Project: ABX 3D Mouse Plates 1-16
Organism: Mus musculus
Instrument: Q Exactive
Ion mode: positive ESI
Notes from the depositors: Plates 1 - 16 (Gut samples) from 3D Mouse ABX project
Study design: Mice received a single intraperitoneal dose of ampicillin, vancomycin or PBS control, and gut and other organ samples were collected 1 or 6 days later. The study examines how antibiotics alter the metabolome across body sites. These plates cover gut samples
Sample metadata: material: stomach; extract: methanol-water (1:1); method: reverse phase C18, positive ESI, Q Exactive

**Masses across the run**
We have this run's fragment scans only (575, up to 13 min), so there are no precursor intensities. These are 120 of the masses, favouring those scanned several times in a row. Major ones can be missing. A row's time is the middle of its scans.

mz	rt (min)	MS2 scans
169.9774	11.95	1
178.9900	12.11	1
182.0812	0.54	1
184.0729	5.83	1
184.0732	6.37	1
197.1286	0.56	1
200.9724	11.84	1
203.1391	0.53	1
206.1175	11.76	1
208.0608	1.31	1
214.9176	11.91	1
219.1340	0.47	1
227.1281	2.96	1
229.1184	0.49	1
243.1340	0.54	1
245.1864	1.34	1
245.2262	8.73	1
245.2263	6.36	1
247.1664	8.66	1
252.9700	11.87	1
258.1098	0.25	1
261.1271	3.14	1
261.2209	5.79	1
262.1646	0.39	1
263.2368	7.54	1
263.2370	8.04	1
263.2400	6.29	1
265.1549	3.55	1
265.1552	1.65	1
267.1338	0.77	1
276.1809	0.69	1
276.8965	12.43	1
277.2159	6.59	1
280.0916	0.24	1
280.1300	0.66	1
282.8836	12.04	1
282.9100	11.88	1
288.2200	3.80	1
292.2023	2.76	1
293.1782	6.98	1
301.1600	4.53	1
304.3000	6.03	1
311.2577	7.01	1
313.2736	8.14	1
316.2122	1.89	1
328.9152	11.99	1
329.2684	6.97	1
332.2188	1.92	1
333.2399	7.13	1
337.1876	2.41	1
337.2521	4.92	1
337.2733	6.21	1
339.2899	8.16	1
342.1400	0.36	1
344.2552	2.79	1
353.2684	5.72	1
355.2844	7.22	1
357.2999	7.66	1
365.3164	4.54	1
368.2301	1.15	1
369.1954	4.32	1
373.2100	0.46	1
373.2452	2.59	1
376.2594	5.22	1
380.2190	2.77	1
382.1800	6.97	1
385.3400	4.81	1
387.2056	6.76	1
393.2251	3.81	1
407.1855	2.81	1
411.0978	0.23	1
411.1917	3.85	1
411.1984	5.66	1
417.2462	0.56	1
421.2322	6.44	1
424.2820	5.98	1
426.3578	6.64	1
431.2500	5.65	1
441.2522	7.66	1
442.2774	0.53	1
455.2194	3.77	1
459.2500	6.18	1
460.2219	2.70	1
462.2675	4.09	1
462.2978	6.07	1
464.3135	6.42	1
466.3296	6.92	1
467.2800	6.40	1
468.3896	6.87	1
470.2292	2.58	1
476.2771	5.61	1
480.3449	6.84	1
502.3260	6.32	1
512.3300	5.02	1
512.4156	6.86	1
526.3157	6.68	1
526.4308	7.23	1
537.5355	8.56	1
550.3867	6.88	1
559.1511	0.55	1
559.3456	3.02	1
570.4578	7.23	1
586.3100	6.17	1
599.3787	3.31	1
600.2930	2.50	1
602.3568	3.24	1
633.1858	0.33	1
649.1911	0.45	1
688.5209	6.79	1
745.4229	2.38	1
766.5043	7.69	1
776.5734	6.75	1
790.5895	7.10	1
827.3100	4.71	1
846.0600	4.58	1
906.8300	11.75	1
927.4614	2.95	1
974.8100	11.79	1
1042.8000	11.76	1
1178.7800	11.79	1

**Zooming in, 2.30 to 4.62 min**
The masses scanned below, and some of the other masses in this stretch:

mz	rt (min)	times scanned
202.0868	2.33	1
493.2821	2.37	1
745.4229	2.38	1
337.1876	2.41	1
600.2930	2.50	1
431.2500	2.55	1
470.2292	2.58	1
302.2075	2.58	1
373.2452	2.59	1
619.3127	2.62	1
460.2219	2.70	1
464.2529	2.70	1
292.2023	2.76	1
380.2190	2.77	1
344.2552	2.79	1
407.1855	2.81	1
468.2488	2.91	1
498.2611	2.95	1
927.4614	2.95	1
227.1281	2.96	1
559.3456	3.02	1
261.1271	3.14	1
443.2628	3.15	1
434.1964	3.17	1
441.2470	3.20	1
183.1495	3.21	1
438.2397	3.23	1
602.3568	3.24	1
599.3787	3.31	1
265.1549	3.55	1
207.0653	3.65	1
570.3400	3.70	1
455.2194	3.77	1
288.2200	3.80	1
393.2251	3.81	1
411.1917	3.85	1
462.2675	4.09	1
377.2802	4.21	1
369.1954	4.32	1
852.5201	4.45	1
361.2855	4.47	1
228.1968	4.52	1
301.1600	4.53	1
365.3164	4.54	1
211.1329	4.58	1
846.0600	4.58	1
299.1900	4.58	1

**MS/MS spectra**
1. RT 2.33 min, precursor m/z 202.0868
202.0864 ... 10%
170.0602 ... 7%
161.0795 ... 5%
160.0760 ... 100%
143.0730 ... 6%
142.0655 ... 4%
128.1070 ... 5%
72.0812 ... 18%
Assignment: Ion formula probably C12H12NO2+.
Peaks: 160.0760: C10H10NO+ (loss of C2H2O); 170.0602: C11H8NO+ (loss of CH4O); 202.0864: C12H12NO2+ precursor

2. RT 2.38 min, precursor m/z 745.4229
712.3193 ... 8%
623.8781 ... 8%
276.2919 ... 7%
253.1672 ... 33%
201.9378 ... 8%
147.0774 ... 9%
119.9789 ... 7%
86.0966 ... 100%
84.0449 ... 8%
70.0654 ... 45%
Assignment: Low-mass fragments fit 86.0966 C5H12N+, 84.0449 C4H6NO+, 70.0654 C4H8N+. Often a marker: 86.0966 (leucine or isoleucine immonium), 70.0654 (proline immonium); isomers are possible. No confident formula. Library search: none.

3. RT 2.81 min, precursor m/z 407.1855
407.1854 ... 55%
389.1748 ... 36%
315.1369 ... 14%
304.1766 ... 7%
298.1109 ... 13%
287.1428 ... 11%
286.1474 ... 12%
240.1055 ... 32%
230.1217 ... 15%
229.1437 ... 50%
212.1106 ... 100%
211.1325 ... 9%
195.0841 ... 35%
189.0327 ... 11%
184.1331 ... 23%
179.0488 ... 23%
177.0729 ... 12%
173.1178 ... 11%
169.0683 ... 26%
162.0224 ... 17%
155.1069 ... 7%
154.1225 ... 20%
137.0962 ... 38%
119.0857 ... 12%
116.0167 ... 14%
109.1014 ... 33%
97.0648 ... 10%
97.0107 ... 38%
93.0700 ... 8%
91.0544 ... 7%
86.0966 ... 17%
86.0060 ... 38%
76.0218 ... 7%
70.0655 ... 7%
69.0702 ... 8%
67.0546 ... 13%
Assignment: Mass differences fit H2O to 389.1748. Low-mass fragments fit 173.1178 C9H17O3+, 155.1069 C9H15O2+, 137.0962 C9H13O+, 119.0857 C9H11+, 109.1014 C8H13+, 97.0648 C6H9O+, 93.0700 C7H9+, 91.0544 C7H7+, 86.0966 C5H12N+, 70.0655 C4H8N+, 69.0702 C5H9+, 67.0546 C5H7+. Often a marker: 86.0966 (leucine or isoleucine immonium); isomers are possible. Tentative formulas, best first: C17H31N2O7S+, score 0.31. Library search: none.

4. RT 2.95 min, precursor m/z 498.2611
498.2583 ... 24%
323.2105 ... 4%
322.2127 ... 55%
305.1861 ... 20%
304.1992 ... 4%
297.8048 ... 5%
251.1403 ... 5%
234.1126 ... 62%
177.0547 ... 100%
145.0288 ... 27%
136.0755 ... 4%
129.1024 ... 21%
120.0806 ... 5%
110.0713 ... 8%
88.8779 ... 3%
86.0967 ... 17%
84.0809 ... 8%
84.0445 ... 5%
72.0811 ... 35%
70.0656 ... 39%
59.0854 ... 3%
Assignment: Likely formula C27H35N3O6 ([M+H]+, ion C27H36N3O6+).
Peaks: 70.0656: C4H8N+; 72.0811: C4H10N+; 84.0445: C4H6NO+; 84.0809: C5H10N+; 86.0967: C5H12N+; 110.0713: C5H8N3+; 120.0806: C8H10N+; 129.1024: C6H13N2O+; 136.0755: C8H10NO+; 145.0288: C9H5O2+; 177.0547: C10H9O3+; 234.1126: C13H16NO3+; 251.1403: C13H19N2O3+; 305.1861: C17H25N2O3+ (loss of C10H11NO3); 322.2127: C17H28N3O3+ (loss of C10H8O3); 498.2583: C27H36N3O6+ precursor
Possible structures for C27H35N3O6 [M+H]+ (probability): Di-feruloyl-spermidine, COc1cc(C=CC(=O)NCCCCNCCCNC(=O)C=Cc2ccc(O)c(OC)c2)ccc1O: 0.12; COc1cc(C=CC(=O)NCCCN(CCCCN)C(=O)C=Cc2ccc(O)c(OC)c2)ccc1O: 0.05; COc1cc(C=CC(=O)NCCCCN(CCCN)C(=O)C=Cc2ccc(O)c(OC)c2)ccc1O: 0.04; not listed: 0.79

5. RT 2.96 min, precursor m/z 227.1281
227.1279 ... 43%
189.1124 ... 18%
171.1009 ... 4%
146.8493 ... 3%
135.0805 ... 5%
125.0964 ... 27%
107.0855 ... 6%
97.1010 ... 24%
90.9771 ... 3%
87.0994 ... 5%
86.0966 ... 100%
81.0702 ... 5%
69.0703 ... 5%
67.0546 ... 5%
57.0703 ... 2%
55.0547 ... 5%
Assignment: Low-mass fragments fit 125.0964 C8H13O+, 107.0855 C8H11+, 97.1010 C7H13+, 86.0966 C5H12N+, 67.0546 C5H7+, 55.0547 C4H7+. Often a marker: 86.0966 (leucine or isoleucine immonium); isomers are possible. No confident formula. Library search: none.

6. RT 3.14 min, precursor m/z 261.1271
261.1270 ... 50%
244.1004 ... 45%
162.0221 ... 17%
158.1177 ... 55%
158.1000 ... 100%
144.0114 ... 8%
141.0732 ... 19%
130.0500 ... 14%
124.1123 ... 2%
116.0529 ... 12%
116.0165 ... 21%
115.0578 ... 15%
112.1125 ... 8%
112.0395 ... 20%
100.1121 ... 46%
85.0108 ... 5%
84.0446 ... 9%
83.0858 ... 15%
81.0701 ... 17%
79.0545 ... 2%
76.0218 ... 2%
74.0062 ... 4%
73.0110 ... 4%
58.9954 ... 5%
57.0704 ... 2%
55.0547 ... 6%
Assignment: Tentatively 2-[(2-pentyl-1,3-thiazolidine-4-carbonyl)amino]acetic acid, CCCCCC1NC(C(=O)NCC(=O)O)CS1 or a related isomer (C11H20N2O3S, [M+H]+). Class: Carboxylic acids and derivatives.
Peaks: 55.0547: C4H7+; 58.9954: C2H3S+; 73.0110: C3H5S+ (loss of C8H16N2O3); 74.0062: C2H4NS+ (loss of C9H17NO3); 81.0701: C6H9+ (loss of C5H12N2O3S); 83.0858: C6H11+ (loss of C5H10N2O3S); 84.0446: C4H6NO+ (loss of C7H15NO2S); 85.0108: C4H5S+ (loss of C7H16N2O3); 100.1121: C6H14N+ (loss of C5H7NO3S); 112.0395: C5H6NO2+ (loss of C6H15NOS); 112.1125: C7H14N+ (loss of C4H7NO3S); 115.0578: C6H11S+ (loss of C5H10N2O3); 116.0165: C4H6NOS+ (loss of C7H15NO2); 116.0529: C5H10NS+ (loss of C6H11NO3); 130.0500: C5H8NO3+ (loss of C6H13NS); 141.0732: C8H13S+ (loss of C3H8N2O3); 144.0114: C5H6NO2S+ (loss of C6H15NO); 158.1000: C8H16NS+ (loss of C3H5NO3); 158.1177: C8H16NO2+ (loss of C3H5NOS); 162.0221: C5H8NO3S+ (loss of C6H13N); 244.1004: C11H18NO3S+ (loss of NH3); 261.1270: C11H21N2O3S+ precursor

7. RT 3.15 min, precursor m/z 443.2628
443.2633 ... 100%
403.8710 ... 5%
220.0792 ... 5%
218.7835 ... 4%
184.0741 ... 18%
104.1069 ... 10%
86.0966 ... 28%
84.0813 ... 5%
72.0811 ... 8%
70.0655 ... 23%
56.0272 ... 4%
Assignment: Low-mass fragments fit 104.1069 C5H14NO+, 86.0966 C5H12N+, 84.0813 C5H10N+, 72.0811 C4H10N+, 70.0655 C4H8N+. Often a marker: 104.1069 (choline), 84.0813 (lysine or pipecolate immonium), 70.0655 (proline immonium); isomers are possible. No confident formula. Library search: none.

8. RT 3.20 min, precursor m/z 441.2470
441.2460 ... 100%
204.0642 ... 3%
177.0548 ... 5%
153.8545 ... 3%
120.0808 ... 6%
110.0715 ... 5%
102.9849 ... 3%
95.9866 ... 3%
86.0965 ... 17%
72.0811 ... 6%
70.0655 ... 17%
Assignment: Low-mass fragments fit 120.0808 C8H10N+, 110.0715 C5H8N3+, 86.0965 C5H12N+, 72.0811 C4H10N+, 70.0655 C4H8N+. Often a marker: 120.0808 (phenylalanine immonium), 110.0715 (histidine immonium), 86.0965 (leucine or isoleucine immonium); isomers are possible. No confident formula. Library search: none.

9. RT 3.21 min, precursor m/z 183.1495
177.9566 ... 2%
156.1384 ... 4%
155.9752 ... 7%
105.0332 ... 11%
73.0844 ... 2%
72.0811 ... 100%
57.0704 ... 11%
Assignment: Likely formula C10H18N2O ([M+H]+, ion C10H19N2O+). This scan alone may not settle the call.
Peaks: 57.0704: C4H9+ (loss of C6H10N2O); 72.0811: C4H10N+ (loss of C6H9NO)

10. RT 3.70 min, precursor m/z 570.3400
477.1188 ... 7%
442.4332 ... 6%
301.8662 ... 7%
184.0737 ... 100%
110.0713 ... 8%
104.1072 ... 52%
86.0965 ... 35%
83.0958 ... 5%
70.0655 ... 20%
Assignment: A weak lead: LPC 18:1;O3, C26H52NO10P, [M+H]+.
Peaks: 70.0655: C4H8N+; 86.0965: C5H12N+; 104.1072: C5H14NO+; 184.0737: C5H15NO4P+

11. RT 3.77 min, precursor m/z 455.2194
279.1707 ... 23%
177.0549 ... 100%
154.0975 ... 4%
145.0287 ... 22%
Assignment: Likely formula C25H30N2O6 ([M+H]+, ion C25H31N2O6+). Class: Cinnamic acids and derivatives.
Peaks: 145.0287: C9H5O2+; 177.0549: C10H9O3+; 279.1707: C15H23N2O3+ (loss of C10H8O3)
Possible structures for C25H30N2O6 [M+H]+ (probability): COc1cc(C=CC(=O)NCCCCCNC(=O)C=Cc2ccc(O)c(OC)c2)ccc1O (in silico): 0.21; not listed: 0.79

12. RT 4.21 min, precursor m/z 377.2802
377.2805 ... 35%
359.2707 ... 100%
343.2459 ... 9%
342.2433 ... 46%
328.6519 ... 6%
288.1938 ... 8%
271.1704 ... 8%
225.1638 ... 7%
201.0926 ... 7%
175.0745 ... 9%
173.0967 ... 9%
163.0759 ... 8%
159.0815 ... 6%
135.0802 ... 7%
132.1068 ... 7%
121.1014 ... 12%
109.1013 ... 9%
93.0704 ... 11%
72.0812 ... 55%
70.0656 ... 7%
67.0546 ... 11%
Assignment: Likely formula C22H36N2O3 ([M+H]+, ion C22H37N2O3+).
Peaks: 67.0546: C5H7+; 70.0656: C4H8N+; 72.0812: C4H10N+; 93.0704: C7H9+; 109.1013: C8H13+; 121.1014: C9H13+; 135.0802: C9H11O+; 159.0815: C11H11O+; 163.0759: C10H11O2+; 173.0967: C12H13O+; 342.2433: C22H32NO2+ (loss of H2O + NH3); 359.2707: C22H35N2O2+ (loss of H2O); 377.2805: C22H37N2O3+ precursor
Possible structures for C22H36N2O3 [M+H]+ (probability): CCC=CC=C1C(=O)C=CC1(O)CCCCCCCC(=O)NCCCCN (in silico): 0.10; not listed: 0.90

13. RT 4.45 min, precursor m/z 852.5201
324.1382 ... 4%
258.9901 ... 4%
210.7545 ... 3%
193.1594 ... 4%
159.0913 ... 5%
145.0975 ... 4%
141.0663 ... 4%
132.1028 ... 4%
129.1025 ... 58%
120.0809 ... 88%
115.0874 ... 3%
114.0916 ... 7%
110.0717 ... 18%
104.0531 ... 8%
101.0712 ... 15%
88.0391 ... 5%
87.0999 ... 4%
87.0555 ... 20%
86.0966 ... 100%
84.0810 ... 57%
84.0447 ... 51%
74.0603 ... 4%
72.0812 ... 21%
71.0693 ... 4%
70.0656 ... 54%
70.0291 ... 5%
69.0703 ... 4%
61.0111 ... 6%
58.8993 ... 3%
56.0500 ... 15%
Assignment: Low-mass fragments fit 159.0913 C10H11N2+, 129.1025 C6H13N2O+, 120.0809 C8H10N+, 114.0916 C6H12NO+, 101.0712 C4H9N2O+, 88.0391 C3H6NO2+, 87.0555 C3H7N2O+, 86.0966 C5H12N+, 84.0810 C5H10N+, 84.0447 C4H6NO+, 72.0812 C4H10N+, 70.0656 C4H8N+, 56.0500 C3H6N+. Often a marker: 120.0809 (phenylalanine immonium), 86.0966 (leucine or isoleucine immonium), 84.0810 (lysine or pipecolate immonium); isomers are possible. No confident formula. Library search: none.

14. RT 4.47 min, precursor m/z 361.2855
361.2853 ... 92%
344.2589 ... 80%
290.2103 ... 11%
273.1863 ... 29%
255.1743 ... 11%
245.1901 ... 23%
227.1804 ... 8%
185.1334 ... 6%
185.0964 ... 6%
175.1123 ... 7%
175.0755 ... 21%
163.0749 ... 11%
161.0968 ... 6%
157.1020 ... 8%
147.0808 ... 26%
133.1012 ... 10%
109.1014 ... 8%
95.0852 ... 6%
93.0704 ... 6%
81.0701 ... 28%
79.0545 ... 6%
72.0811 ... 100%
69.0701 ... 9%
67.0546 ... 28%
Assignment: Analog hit: putrescine-C11:0 | CCCCCCCCCCC(=O)NCCCCN | [M+H]+ | delta +104.0262 | +C7H4O. That gives C22H36N2O2 ([M+H]+). Treat the relationship as a lead only.
Peaks: 67.0546: C5H7+; 69.0701: C5H9+; 72.0811: C4H10N+; 81.0701: C6H9+; 95.0852: C7H11+; 109.1014: C8H13+; 161.0968: C11H13O+; 175.1123: C12H15O+ (loss of C10H22N2O); 185.0964: C13H13O+; 273.1863: C18H25O2+ (loss of C4H12N2); 344.2589: C22H34NO2+ (loss of NH3); 361.2853: C22H37N2O2+ precursor

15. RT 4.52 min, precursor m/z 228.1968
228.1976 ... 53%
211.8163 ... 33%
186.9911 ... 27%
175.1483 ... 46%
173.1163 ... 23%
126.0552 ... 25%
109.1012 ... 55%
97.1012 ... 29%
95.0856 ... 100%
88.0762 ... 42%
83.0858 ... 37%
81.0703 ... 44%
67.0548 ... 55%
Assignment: Likely formula C13H25NO2 ([M+H]+, ion C13H26NO2+).
Peaks: 67.0548: C5H7+ (loss of C8H19NO2); 81.0703: C6H9+ (loss of C7H17NO2); 83.0858: C6H11+ (loss of C7H15NO2); 88.0762: C4H10NO+ (loss of C9H16O); 95.0856: C7H11+ (loss of C6H15NO2); 97.1012: C7H13+ (loss of C6H13NO2); 109.1012: C8H13+ (loss of C5H13NO2); 175.1483: C13H19+ (loss of 2 H2O + NH3); 228.1976: C13H26NO2+ precursor

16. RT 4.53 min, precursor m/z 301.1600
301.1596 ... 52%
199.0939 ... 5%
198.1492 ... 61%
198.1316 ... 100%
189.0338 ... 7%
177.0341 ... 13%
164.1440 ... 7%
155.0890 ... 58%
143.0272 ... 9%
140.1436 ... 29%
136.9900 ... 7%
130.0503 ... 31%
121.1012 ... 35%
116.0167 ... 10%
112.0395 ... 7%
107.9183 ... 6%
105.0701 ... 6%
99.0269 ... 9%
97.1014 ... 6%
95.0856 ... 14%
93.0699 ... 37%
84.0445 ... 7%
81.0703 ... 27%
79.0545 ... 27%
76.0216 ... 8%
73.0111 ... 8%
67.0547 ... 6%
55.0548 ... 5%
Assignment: Ion formula probably C14H25N2O3S+.
Peaks: 55.0548: C4H7+; 67.0547: C5H7+; 73.0111: C3H5S+; 76.0216: C2H6NS+; 79.0545: C6H7+; 81.0703: C6H9+; 84.0445: C4H6NO+; 93.0699: C7H9+; 95.0856: C7H11+; 97.1014: C7H13+; 99.0269: C5H7S+; 105.0701: C8H9+ (loss of C6H16N2O3S); 112.0395: C5H6NO2+ (loss of C9H19NOS); 116.0167: C4H6NOS+ (loss of C10H19NO2); 121.1012: C9H13+ (loss of C5H12N2O3S); 130.0503: C5H8NO3+ (loss of C9H17NS); 140.1436: C9H18N+ (loss of C5H7NO3S); 143.0272: C5H7N2OS+ (loss of C9H18O2); 155.0890: C9H15S+ (loss of C5H10N2O3); 164.1440: C11H18N+ (loss of C3H7NO3S); 177.0341: C5H9N2O3S+ (loss of C9H16); 189.0338: C6H9N2O3S+ (loss of C8H16); 198.1316: C11H20NS+ (loss of C3H5NO3); 198.1492: C11H20NO2+ (loss of C3H5NOS); 301.1596: C14H25N2O3S+ precursor
Possible structures for C14H24N2O3S [M+H]+ (probability): CCCCCC=CCC1NC(C(=O)NCC(=O)O)CS1 (in silico): 0.19; not listed: 0.81

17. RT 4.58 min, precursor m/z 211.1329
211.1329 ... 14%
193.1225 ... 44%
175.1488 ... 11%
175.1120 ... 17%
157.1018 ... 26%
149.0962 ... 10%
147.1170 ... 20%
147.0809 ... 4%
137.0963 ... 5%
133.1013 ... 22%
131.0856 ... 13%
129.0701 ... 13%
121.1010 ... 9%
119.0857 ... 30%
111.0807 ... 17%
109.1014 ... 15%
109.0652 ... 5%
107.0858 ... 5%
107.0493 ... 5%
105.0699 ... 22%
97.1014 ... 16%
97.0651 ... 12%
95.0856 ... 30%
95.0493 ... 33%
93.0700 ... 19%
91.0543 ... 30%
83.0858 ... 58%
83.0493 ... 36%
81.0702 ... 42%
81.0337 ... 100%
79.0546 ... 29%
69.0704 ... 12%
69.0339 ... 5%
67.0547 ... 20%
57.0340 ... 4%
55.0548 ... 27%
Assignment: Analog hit: Dodecanedioic acid | O=C(O)CCCCCCCCCCC(=O)O | [M+H-H2O]+ | delta -2.0157 | -H2. Ion formula C12H19O3+. The formula is firmer than the structure.
Peaks: 55.0548: C4H7+ (loss of C8H12O3); 57.0340: C3H5O+ (loss of C9H14O2); 67.0547: C5H7+ (loss of C7H12O3); 69.0339: C4H5O+ (loss of C8H14O2); 69.0704: C5H9+ (loss of C7H10O3); 79.0546: C6H7+ (loss of C6H12O3); 81.0337: C5H5O+ (loss of C7H14O2); 81.0702: C6H9+ (loss of C6H10O3); 83.0493: C5H7O+ (loss of C7H12O2); 83.0858: C6H11+ (loss of C6H8O3); 91.0543: C7H7+ (loss of C5H12O3); 93.0700: C7H9+ (loss of C5H10O3); 95.0493: C6H7O+ (loss of C6H12O2); 95.0856: C7H11+ (loss of C5H8O3); 97.0651: C6H9O+ (loss of C6H10O2); 97.1014: C7H13+ (loss of C5H6O3); 105.0699: C8H9+ (loss of C4H10O3); 107.0858: C8H11+ (loss of C4H8O3); 109.0652: C7H9O+ (loss of C5H10O2); 109.1014: C8H13+ (loss of C4H6O3); 111.0807: C7H11O+ (loss of C5H8O2); 119.0857: C9H11+ (loss of C3H8O3); 121.1010: C9H13+ (loss of C3H6O3); 129.0701: C10H9+; 131.0856: C10H11+; 133.1013: C10H13+ (loss of C2H6O3); 147.0809: C10H11O+; 147.1170: C11H15+ (loss of CH2O2 + H2O); 149.0962: C10H13O+ (loss of C2H6O2); 157.1018: C12H13+ (loss of 3 H2O); 211.1329: C12H19O3+ precursor

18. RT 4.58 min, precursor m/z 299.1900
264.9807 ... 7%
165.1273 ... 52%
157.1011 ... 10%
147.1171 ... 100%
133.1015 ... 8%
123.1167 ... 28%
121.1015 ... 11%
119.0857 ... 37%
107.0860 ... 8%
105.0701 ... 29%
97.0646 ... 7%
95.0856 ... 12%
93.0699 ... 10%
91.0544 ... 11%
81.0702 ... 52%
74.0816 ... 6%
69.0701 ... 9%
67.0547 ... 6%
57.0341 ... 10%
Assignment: Low-mass fragments fit 147.1171 C11H15+, 133.1015 C10H13+, 123.1167 C9H15+, 121.1015 C9H13+, 119.0857 C9H11+, 107.0860 C8H11+, 105.0701 C8H9+, 95.0856 C7H11+, 93.0699 C7H9+, 91.0544 C7H7+, 81.0702 C6H9+, 69.0701 C5H9+, 67.0547 C5H7+, 57.0341 C3H5O+. No confident formula. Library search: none.

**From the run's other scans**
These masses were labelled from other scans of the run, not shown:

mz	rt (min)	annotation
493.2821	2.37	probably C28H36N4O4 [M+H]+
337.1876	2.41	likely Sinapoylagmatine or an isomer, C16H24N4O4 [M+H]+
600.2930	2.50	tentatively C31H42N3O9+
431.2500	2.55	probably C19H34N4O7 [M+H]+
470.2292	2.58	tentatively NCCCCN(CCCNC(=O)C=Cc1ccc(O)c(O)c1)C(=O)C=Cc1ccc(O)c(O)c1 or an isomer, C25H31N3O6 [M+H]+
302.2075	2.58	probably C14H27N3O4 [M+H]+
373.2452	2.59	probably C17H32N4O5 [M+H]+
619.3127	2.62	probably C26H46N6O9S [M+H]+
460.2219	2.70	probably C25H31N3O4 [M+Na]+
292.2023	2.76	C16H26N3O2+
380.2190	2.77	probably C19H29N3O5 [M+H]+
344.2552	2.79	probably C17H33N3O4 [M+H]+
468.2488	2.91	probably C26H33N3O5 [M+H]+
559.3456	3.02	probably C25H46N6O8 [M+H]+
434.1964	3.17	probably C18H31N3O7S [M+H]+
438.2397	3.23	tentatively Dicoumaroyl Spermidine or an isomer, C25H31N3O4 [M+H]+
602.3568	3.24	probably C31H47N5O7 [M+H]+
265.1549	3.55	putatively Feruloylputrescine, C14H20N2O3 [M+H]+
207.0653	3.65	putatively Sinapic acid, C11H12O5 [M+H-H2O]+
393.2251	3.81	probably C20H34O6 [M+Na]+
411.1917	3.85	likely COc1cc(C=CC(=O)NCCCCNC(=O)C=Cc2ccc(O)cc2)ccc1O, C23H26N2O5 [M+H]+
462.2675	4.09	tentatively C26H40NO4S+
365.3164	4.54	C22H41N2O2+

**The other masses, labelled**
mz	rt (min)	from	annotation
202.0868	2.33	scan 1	tentatively C12H12NO2+
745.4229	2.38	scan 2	unknown
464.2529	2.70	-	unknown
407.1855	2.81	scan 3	unknown
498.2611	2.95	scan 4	probably C27H35N3O6 [M+H]+
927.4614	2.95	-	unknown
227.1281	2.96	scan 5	unknown
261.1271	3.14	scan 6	tentatively 2-[(2-pentyl-1,3-thiazolidine-4-carbonyl)amino]acetic acid or an isomer, C11H20N2O3S [M+H]+
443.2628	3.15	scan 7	unknown
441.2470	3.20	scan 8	unknown
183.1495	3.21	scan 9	probably C10H18N2O [M+H]+
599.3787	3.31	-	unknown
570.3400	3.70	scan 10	tentatively LPC 18:1;O3, C26H52NO10P [M+H]+
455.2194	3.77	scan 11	probably C25H30N2O6 [M+H]+
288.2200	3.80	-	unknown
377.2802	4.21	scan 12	probably C22H36N2O3 [M+H]+
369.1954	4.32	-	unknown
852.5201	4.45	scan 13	unknown
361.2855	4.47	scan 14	probably C22H36N2O2 [M+H]+
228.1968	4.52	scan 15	probably C13H25NO2 [M+H]+
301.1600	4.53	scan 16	tentatively C14H25N2O3S+
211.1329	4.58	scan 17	C12H19O3+
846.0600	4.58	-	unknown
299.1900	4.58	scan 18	unknown